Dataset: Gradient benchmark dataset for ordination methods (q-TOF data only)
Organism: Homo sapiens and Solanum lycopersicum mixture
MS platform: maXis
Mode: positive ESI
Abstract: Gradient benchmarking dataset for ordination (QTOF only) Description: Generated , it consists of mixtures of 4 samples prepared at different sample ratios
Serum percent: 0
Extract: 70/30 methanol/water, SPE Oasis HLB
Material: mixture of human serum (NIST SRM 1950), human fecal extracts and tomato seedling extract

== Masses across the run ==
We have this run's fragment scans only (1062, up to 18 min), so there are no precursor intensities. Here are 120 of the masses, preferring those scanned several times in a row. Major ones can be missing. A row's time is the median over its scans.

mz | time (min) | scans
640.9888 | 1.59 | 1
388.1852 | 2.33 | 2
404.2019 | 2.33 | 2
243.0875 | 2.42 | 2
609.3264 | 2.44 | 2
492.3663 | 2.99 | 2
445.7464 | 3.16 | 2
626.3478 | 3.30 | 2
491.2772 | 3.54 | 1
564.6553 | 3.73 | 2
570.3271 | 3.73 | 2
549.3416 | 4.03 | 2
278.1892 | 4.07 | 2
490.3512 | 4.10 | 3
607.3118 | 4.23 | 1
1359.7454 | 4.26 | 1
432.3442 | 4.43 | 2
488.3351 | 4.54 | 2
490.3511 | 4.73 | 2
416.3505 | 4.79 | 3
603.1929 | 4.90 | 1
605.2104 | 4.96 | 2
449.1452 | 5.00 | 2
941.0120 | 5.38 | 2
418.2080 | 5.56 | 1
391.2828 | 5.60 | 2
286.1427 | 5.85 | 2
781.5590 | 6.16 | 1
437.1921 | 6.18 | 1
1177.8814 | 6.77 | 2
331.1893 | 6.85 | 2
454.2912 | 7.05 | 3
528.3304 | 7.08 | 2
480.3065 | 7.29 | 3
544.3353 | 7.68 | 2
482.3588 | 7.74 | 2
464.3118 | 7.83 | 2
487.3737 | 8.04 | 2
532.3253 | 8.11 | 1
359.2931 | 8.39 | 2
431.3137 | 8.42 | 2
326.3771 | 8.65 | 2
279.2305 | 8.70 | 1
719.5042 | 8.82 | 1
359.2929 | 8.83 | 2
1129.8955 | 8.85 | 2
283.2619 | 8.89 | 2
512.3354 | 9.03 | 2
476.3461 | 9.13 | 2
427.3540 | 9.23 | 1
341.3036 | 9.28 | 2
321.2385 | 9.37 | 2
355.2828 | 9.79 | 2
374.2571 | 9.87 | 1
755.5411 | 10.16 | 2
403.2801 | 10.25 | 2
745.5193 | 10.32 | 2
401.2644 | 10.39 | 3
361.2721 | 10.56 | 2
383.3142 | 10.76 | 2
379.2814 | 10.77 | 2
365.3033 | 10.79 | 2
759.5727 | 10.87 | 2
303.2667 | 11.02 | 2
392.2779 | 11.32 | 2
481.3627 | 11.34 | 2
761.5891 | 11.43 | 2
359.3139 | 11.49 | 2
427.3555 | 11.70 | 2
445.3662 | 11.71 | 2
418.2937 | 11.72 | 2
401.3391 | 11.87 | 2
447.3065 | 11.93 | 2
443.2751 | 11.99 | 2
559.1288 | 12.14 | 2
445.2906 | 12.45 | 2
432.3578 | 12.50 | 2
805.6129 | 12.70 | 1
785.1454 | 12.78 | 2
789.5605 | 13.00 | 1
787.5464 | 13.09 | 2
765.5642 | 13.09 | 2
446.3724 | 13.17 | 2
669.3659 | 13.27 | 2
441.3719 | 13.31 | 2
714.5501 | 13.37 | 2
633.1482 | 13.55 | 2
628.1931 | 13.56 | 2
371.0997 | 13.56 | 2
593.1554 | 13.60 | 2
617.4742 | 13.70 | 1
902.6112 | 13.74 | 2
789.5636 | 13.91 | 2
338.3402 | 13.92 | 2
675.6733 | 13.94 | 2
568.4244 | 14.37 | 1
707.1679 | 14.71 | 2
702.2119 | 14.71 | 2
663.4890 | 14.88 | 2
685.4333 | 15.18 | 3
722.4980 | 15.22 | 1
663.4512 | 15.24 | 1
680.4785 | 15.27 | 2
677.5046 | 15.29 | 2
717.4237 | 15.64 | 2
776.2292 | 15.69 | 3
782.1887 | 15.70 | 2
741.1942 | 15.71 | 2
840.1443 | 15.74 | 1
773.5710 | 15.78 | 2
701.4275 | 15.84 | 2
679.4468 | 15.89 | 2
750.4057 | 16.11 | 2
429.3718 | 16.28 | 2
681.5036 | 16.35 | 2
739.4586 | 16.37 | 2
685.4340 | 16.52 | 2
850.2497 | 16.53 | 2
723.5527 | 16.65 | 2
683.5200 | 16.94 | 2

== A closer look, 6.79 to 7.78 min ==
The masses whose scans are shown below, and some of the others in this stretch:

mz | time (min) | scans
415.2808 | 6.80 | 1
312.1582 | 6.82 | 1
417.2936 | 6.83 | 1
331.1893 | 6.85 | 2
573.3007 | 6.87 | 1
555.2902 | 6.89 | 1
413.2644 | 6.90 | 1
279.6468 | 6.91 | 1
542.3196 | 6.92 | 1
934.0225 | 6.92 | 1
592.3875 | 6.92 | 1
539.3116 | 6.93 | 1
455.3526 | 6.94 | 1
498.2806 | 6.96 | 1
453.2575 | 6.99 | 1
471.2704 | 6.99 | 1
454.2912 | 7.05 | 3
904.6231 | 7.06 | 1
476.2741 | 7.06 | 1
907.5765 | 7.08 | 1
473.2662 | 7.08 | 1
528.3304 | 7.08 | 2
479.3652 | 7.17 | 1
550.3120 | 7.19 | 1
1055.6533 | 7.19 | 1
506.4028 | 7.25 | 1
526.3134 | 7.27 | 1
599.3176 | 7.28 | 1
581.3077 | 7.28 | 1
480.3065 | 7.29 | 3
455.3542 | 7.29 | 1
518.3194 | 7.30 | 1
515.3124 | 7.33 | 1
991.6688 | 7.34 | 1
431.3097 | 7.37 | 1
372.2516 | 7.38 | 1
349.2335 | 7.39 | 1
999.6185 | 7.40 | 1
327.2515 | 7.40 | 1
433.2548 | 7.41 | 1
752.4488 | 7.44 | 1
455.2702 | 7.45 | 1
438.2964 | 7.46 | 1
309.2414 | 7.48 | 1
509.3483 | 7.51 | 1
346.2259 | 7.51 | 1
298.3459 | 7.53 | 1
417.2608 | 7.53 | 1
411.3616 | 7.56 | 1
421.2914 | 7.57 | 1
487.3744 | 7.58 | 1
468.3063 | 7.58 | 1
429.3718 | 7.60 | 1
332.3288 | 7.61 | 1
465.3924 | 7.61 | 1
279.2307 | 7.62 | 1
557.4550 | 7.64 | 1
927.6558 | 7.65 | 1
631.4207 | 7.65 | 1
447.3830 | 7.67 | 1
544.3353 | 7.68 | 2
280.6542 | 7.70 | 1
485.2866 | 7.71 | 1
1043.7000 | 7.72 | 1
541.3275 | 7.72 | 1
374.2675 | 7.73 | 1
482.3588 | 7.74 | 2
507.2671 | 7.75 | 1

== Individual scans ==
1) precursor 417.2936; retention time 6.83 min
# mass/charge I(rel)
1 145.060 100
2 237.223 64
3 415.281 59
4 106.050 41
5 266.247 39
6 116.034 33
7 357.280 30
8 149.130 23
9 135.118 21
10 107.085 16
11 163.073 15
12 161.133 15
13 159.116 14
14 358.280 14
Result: Low-mass fragments fit 159.116 C12H15+, 145.060 C5H9N2O3+, 116.034 C4H6NO3+, 107.085 C8H11+, 106.050 C3H8NO3+.

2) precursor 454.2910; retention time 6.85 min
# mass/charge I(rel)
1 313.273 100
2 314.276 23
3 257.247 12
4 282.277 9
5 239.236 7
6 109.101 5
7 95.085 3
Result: lysophosphatidylethanolamine; LPE 16:0; C21H44NO7P; [M+H]+.
Fragment ions:
109.101 = C8H13+
239.236 = C16H31O+
257.247 = C16H33O2+
282.277 = C18H36NO+
313.273 = C19H37O3+

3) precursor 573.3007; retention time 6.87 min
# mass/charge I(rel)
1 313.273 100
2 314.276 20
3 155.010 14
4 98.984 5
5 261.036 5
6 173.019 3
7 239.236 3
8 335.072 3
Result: Likely the lipid LPI 16:0 (C25H49O12P, [M+H]+). Confidence 0.90.
Fragment ions:
98.984 = H4O4P+
155.010 = C3H8O5P+
261.036 = C6H14O9P+
313.273 = C19H37O3+

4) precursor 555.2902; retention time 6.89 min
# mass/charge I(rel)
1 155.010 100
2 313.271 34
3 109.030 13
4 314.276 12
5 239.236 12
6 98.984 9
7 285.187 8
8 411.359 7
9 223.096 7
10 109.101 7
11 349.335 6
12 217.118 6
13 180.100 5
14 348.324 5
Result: Likely the lipid LPI 16:0 (C25H49O12P, [M+H-H2O]+). This scan alone may not settle the call. Confidence 0.70.
Fragment ions:
98.984 = H4O4P+
109.101 = C8H13+
155.010 = C3H8O5P+
223.096 = C12H15O4+
239.236 = C16H31O+

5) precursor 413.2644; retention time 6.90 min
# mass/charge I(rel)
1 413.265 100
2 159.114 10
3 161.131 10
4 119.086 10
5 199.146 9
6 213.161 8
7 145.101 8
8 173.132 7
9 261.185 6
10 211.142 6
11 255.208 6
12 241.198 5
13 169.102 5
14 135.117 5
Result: The ion is C24H38NaO4+.

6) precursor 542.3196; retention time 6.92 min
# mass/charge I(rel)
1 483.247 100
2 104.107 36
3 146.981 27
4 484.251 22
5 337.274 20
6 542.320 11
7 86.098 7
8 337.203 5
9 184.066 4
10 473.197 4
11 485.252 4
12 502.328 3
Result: C26H50NNaO7P+; most likely C26H50NO7P as [M+Na]+. No structure assigned. Confidence 0.97. Class: Glycerophospholipids.
Fragment ions:
104.107 = C5H14NO+
146.981 = C2H5NaO4P+
337.274 = C21H37O3+
483.247 = C23H41NaO7P+ (loss of C3H9N)
542.320 = precursor

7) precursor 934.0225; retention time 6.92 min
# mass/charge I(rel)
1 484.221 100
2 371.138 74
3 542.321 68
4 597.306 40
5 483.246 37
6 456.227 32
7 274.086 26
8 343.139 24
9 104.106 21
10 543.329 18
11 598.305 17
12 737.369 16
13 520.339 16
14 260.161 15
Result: Low-mass fragments fit 104.106 C5H14NO+. Possible markers: 104.106 (choline).

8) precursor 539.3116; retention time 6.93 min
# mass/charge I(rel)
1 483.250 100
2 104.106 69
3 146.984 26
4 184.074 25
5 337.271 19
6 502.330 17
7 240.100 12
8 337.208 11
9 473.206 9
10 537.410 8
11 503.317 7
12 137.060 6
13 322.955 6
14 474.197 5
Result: Neutral losses: C4H8 to 483.250. Low-mass fragments fit 104.106 C5H14NO+. Possible markers: 104.106 (choline).

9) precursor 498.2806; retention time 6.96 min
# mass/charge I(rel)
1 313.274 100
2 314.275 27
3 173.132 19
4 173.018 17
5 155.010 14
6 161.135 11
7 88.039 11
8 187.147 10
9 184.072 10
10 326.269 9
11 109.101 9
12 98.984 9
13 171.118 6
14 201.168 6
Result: A weak lead: LPS 16:0, C22H44NO9P, [M+H]+. Confidence 0.54.
Fragment ions:
88.039 = C3H6NO2+
98.984 = H4O4P+
109.101 = C8H13+
155.010 = C3H8O5P+
173.132 = C13H17+
184.072 = C5H15NO4P+
313.274 = C19H37O3+
326.269 = C19H36NO3+

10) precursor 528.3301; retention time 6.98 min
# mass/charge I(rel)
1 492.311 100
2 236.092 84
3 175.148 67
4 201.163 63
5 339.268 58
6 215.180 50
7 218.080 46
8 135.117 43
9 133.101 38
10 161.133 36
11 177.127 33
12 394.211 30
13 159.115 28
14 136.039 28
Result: [M+H]+ of C31H45NO6; a weak lead is CC(CCC(=O)Nc1ccc(O)c(C(=O)O)c1)C1CCC2C3C(O)CC4CC(O)CCC4(C)C3CCC12C or something close to it. Confidence 0.51. Class: Steroids and steroid derivatives.
Fragment ions:
133.101 = C10H13+
135.117 = C10H15+
136.039 = C7H6NO2+
161.133 = C12H17+
175.148 = C13H19+
177.127 = C12H17O+
201.163 = C15H21+
218.080 = C12H12NO3+
339.268 = C24H35O+
394.211 = C25H30O4+•
492.311 = C31H42NO4+ (loss of 2 H2O)
Ranked candidates for C31H45NO6 [M+H]+:
21% CC(CCC(=O)Nc1ccc(O)c(C(=O)O)c1)C1CCC2C3C(O)CC4CC(O)CCC4(C)C3CCC12C
79% other

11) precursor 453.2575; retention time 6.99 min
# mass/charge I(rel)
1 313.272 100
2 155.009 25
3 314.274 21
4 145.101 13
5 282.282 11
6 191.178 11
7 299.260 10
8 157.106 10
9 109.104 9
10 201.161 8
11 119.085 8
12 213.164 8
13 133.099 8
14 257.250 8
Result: C21H42O8P+; most likely C21H41O8P as [M+H]+. No structure assigned. Confidence 0.74. Class: Glycerophospholipids. This scan alone may not settle the call.
Fragment ions:
119.085 = C9H11+
145.101 = C11H13+
155.009 = C3H8O5P+
213.164 = C16H21+
313.272 = C19H37O3+

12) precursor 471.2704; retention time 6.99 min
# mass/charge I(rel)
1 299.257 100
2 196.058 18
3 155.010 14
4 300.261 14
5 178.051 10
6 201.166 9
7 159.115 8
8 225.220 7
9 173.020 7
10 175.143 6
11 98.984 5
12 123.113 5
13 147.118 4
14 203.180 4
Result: Likely the lipid LPG 15:0 (C21H43O9P, [M+H]+). Confidence 0.76.
Fragment ions:
98.984 = H4O4P+
155.010 = C3H8O5P+
173.020 = C3H10O6P+
225.220 = C15H29O+
299.257 = C18H35O3+

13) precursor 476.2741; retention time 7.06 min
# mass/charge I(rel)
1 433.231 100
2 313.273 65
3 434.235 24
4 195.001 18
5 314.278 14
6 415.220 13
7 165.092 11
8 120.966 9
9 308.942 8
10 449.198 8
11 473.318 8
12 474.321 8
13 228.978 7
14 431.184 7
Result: This mass peaks at the same time as that of scan 2, and the two masses fit one molecule, C21H44NO7P, as [M+H]+ there and [M+Na]+ here. A weak lead: LPE 16:0, C21H44NO7P, [M+Na]+. Confidence 0.56.
Fragment ions:
313.273 = C19H37O3+
415.220 = C19H37NaO6P+ (loss of C2H7NO)
433.231 = C19H39NaO7P+ (loss of C2H5N)

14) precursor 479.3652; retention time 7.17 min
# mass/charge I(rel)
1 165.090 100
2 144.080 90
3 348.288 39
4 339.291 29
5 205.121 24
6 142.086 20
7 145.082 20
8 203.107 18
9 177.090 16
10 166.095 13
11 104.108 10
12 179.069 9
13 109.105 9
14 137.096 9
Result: Low-mass fragments fit 144.080 C10H10N+, 142.086 C7H12NO2+, 137.096 C9H13O+.

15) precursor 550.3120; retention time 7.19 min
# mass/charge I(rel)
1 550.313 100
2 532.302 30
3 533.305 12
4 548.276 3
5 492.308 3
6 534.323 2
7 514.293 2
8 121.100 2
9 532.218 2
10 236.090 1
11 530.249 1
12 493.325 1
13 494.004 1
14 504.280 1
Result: Tentative composition C31H45NNaO6+. Confidence 0.55.
Fragment ions:
236.090 = C12H14NO4+
532.302 = C31H43NNaO5+ (loss of H2O)
550.313 = precursor

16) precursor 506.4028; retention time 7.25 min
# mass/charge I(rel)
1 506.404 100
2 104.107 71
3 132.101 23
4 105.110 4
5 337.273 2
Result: Candidate ion formulas, none certain: C27H56NO7+, score 0.77. Low-mass fragments fit 104.107 C5H14NO+. Possible markers: 104.107 (choline).

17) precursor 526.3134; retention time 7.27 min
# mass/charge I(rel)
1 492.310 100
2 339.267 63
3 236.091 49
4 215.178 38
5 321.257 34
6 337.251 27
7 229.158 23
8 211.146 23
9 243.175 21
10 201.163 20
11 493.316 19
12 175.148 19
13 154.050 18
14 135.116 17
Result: Low-mass fragments fit 154.050 C7H8NO3+, 135.116 C10H15+.

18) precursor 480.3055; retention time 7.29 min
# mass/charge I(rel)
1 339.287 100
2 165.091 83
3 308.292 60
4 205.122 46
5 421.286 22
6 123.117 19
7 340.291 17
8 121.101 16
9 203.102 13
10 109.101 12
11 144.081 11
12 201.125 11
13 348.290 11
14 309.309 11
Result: The ion is C23H47NO7P+.

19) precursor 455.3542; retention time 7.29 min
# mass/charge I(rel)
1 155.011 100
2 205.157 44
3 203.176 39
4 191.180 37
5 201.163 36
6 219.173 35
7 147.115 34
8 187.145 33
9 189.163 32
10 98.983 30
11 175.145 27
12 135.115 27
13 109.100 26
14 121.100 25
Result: Low-mass fragments fit 121.100 C9H13+, 109.100 C8H13+.

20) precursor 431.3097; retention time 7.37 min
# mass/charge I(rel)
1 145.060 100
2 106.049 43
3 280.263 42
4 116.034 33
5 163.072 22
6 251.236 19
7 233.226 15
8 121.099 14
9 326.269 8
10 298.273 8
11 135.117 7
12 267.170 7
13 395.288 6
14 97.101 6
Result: [M+H]+ of C22H42N2O6; a weak lead is N-3-hydroxy-13-methyl-hexadecanoyl glycyl-serine, CC(C)CCCCCCCCCCCC(O)CC(=O)NCC(=O)NC(CO)C(=O)O or something close to it. Confidence 0.63. Class: Carboxylic acids and derivatives.
Fragment ions:
97.101 = C7H13+
106.049 = C3H8NO3+
116.034 = C4H6NO3+
135.117 = C10H15+
145.060 = C5H9N2O3+
233.226 = C17H29+
251.236 = C17H31O+
280.263 = C18H34NO+
298.273 = C18H36NO2+
326.269 = C19H36NO3+
395.288 = C22H39N2O4+ (loss of 2 H2O)

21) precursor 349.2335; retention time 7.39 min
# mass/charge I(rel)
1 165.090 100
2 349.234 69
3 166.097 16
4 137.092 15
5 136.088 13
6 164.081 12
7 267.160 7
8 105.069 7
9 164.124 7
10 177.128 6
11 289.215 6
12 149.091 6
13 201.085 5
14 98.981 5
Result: C19H34NaO4+; most likely C19H34O4 as [M+Na]+. No structure assigned. Confidence 0.74. Class: Fatty Acyls. Another ion of the same compound would help confirm this.
Fragment ions:
105.069 = C8H9+
136.088 = C9H12O+•
137.092 = C7H14NaO+
165.090 = C10H13O2+
289.215 = C19H29O2+
349.234 = precursor

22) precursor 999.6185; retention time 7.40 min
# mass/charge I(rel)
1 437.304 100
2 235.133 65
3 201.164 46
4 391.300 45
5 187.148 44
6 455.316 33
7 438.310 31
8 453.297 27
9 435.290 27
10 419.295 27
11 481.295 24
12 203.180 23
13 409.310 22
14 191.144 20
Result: Unknown.

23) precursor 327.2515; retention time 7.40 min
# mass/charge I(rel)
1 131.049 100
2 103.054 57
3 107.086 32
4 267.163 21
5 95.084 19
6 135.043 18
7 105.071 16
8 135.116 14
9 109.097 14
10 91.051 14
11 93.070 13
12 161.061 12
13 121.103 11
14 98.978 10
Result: Appears at about the same time as scan 21, and the two masses fit one molecule, C19H34O4, as [M+Na]+ there and [M+H]+ here. The ion is then C19H35O4+.
Fragment ions:
93.070 = C7H9+
95.084 = C7H11+
103.054 = C8H7+
131.049 = C9H7O+
135.043 = C8H7O2+
135.116 = C10H15+

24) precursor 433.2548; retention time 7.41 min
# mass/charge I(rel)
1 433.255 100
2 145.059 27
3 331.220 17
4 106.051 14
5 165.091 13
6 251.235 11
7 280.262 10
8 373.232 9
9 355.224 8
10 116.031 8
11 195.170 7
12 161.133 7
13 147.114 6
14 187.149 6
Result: Tentative composition C23H38NaO6+.

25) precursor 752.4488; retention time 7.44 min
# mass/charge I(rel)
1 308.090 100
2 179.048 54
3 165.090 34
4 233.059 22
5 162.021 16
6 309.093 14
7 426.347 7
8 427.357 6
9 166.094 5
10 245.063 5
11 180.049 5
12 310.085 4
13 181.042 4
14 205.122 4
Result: C39H66N3O9S+; most likely C39H65N3O9S as [M+H]+. No structure assigned. Confidence 0.81.
Fragment ions:
165.090 = C10H13O2+
426.347 = C27H44N3O+
427.357 = C29H47O2+

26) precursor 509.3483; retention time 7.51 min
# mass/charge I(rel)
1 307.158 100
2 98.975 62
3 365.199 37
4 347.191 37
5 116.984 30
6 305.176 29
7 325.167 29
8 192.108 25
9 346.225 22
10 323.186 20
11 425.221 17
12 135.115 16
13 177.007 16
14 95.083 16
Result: Not annotated.

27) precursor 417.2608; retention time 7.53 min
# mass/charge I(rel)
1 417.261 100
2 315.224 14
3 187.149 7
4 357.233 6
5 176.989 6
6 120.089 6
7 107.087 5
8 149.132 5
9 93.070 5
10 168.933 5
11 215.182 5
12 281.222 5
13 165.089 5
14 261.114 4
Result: Tentative composition C23H38NaO5+. This scan alone may not settle the call.

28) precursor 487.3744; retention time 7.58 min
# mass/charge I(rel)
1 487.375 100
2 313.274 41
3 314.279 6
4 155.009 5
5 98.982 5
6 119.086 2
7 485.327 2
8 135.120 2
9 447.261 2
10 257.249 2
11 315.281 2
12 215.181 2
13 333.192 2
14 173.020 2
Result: C29H52NaO4+; most likely C29H52O4 as [M+Na]+. No structure assigned. Another ion of the same compound would help confirm this. Confidence 0.72.
Fragment ions:
119.086 = C9H11+
313.274 = C19H37O3+
487.375 = precursor

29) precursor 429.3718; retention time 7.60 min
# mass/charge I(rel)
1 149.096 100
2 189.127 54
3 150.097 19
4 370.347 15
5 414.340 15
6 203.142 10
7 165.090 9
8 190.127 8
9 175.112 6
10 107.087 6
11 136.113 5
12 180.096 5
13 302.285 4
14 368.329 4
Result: The ion is C29H49O2+. This scan alone may not settle the call. Confidence 0.92.
Fragment ions:
149.096 = C10H13O+
175.112 = C12H15O+
189.127 = C13H17O+
203.142 = C14H19O+

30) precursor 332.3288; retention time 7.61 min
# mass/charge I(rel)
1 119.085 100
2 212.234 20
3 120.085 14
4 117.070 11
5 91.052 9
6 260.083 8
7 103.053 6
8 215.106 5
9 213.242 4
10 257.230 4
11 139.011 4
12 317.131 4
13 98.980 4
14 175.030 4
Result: [M]+ of C23H42N; a weak lead is dodecyl-[(4-ethylphenyl)methyl]-dimethylazanium, CCCCCCCCCCCC[N+](C)(C)Cc1ccc(CC)cc1 or something close to it. Confidence 0.67. Class: Benzene and substituted derivatives. This scan alone may not settle the call.
Fragment ions:
103.053 = C8H7+
117.070 = C9H9+
119.085 = C9H11+

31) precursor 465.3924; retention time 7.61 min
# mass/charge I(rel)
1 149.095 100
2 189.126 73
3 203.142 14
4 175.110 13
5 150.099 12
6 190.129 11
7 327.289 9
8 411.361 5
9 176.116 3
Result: Appears at about the same time as scan 28, and the two masses fit one molecule, C29H52O4, as [M+Na]+ there and [M+H]+ here. So this ion is probably C29H53O4+.
Fragment ions:
149.095 = C10H13O+
189.126 = C13H17O+
203.142 = C14H19O+
327.289 = C20H39O3+
411.361 = C29H47O+ (loss of 3 H2O)

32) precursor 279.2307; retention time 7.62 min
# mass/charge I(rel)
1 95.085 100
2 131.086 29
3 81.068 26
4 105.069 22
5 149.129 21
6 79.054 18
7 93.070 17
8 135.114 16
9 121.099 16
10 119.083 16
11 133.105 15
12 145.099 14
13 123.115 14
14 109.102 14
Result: The ion is C18H31O2+. This scan alone may not settle the call.

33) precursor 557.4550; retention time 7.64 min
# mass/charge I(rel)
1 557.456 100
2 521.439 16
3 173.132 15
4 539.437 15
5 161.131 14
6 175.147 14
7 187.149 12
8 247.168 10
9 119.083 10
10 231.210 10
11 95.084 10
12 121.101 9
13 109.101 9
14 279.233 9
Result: Tentative composition C36H61O4+. This scan alone may not settle the call.

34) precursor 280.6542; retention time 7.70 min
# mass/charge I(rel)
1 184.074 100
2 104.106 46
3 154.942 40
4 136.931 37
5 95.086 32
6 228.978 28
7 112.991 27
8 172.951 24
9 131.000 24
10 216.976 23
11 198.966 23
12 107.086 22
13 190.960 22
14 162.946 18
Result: Reads as inorganic or metal-containing ion. This scan alone may not settle the call. Confidence 0.78.

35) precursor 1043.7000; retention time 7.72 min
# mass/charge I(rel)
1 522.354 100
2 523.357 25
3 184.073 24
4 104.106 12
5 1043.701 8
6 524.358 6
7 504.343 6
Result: The ion is C52H105N2O14P2+. Much of the strong signal is not assigned to this ion.

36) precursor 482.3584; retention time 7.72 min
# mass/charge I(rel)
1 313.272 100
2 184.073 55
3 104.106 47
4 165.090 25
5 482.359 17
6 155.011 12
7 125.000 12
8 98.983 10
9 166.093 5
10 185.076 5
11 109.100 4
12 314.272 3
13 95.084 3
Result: A weak lead: PC O-16:0, C24H52NO6P, [M+H]+. Confidence 0.65.
Fragment ions:
98.983 = H4O4P+
104.106 = C5H14NO+
125.000 = C2H6O4P+
155.011 = C3H8O5P+
165.090 = C10H13O2+
184.073 = C5H15NO4P+
313.272 = C19H37O3+
482.359 = precursor

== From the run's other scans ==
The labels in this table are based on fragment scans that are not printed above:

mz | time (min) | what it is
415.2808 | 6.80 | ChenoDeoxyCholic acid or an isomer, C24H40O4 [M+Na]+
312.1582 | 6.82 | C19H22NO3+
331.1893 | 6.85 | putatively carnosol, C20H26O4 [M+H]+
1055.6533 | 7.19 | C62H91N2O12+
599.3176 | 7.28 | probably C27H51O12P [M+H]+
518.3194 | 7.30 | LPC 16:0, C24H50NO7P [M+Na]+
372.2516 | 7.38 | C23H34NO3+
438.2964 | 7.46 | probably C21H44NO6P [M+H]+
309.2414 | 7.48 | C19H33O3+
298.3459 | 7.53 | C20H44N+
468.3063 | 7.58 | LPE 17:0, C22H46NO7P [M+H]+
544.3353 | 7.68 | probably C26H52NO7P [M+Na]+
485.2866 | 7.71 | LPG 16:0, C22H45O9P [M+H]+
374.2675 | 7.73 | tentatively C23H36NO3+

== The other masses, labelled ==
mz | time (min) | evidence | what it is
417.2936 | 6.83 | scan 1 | no label
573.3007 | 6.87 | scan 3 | likely LPI 16:0, C25H49O12P [M+H]+
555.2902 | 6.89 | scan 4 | likely LPI 16:0, C25H49O12P [M+H-H2O]+
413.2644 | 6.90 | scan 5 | probably C24H38NaO4+
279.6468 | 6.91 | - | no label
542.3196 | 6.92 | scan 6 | probably C26H50NO7P [M+Na]+
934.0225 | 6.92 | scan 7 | no label
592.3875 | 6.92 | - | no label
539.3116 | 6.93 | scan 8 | no label
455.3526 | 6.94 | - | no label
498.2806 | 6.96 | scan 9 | tentatively LPS 16:0, C22H44NO9P [M+H]+
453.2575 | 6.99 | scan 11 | probably C21H41O8P [M+H]+
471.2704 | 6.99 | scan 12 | likely LPG 15:0, C21H43O9P [M+H]+
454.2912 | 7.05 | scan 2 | LPE 16:0, C21H44NO7P [M+H]+
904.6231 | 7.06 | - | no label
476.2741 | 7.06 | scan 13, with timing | probably [M+Na]+ of the molecule that gives 454.2912 (LPE 16:0)
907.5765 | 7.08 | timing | probably [2M+H]+ of the molecule that gives 454.2912 (LPE 16:0)
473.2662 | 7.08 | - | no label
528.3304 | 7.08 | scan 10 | tentatively CC(CCC(=O)Nc1ccc(O)c(C(=O)O)c1)C1CCC2C3C(O)CC4CC(O)CCC4(C)C3CCC12C or an isomer, C31H45NO6 [M+H]+
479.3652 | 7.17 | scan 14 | no label
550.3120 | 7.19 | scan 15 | tentatively C31H45NNaO6+
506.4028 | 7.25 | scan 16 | no label
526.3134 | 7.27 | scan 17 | no label
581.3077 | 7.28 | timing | probably [M+H-H2O]+ of the molecule that gives 599.3176 (C27H51O12P)
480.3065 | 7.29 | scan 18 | probably C23H47NO7P+
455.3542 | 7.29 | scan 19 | no label
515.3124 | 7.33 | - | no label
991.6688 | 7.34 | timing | probably [2M+H]+ of the molecule that gives 518.3194 (LPC 16:0)
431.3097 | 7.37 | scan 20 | tentatively N-3-hydroxy-13-methyl-hexadecanoyl glycyl-serine or an isomer, C22H42N2O6 [M+H]+
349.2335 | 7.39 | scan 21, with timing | probably [M+Na]+ of the molecule that gives 327.2515 (C19H34O4)
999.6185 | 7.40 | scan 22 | no label
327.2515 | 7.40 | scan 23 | probably C19H34O4 [M+H]+
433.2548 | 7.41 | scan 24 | tentatively C23H38NaO6+
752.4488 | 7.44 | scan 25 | probably C39H65N3O9S [M+H]+
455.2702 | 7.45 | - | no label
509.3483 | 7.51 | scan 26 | no label
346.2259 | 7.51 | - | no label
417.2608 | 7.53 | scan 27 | tentatively C23H38NaO5+
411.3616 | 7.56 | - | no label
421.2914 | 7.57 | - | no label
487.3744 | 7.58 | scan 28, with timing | probably [M+Na]+ of the molecule that gives 465.3924 (C29H52O4)
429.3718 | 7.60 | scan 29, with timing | probably [M+H-2H2O]+ of the molecule that gives 465.3924 (C29H52O4)
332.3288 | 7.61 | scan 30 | tentatively dodecyl-[(4-ethylphenyl)methyl]-dimethylazanium or an isomer, C23H42N [M]+, usually a lab contaminant
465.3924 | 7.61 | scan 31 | probably C29H52O4 [M+H]+
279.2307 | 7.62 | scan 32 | probably C18H31O2+
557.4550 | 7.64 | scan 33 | tentatively C36H61O4+
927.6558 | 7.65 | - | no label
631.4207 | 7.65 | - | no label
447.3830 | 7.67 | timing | probably [M+H-H2O]+ of the molecule that gives 465.3924 (C29H52O4)
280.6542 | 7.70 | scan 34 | probably an inorganic or metal-containing ion
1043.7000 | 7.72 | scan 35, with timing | probably [2M+H]+ of the molecule that gives 544.3353 (C26H52NO7P)
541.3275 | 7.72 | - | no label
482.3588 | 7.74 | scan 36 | tentatively PC O-16:0, C24H52NO6P [M+H]+
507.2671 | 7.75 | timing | probably [M+Na]+ of the molecule that gives 485.2866 (LPG 16:0)

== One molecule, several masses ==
- At 7.05 min, 3 masses probably come from one molecule, LPE 16:0 (C21H44NO7P): 454.2912 [M+H]+, 476.2741 [M+Na]+ and 907.5765 [2M+H]+.
- At 7.28 min, 2 masses probably come from one molecule, C27H51O12P: 599.3176 [M+H]+ and 581.3077 [M+H-H2O]+.
- At 7.30 min, 2 masses probably come from one molecule, LPC 16:0 (C24H50NO7P): 518.3194 [M+Na]+ and 991.6688 [2M+H]+.
- At 7.40 min, 2 masses probably come from one molecule, C19H34O4: 327.2515 [M+H]+ and 349.2335 [M+Na]+.
- At 7.61 min, 4 masses probably come from one molecule, C29H52O4: 465.3924 [M+H]+, 487.3744 [M+Na]+, 447.3830 [M+H-H2O]+ and 429.3718 [M+H-2H2O]+.
- At 7.68 min, 2 masses probably come from one molecule, C26H52NO7P: 544.3353 [M+Na]+ and 1043.7000 [2M+H]+.
- At 7.71 min, 2 masses probably come from one molecule, LPG 16:0 (C22H45O9P): 485.2866 [M+H]+ and 507.2671 [M+Na]+.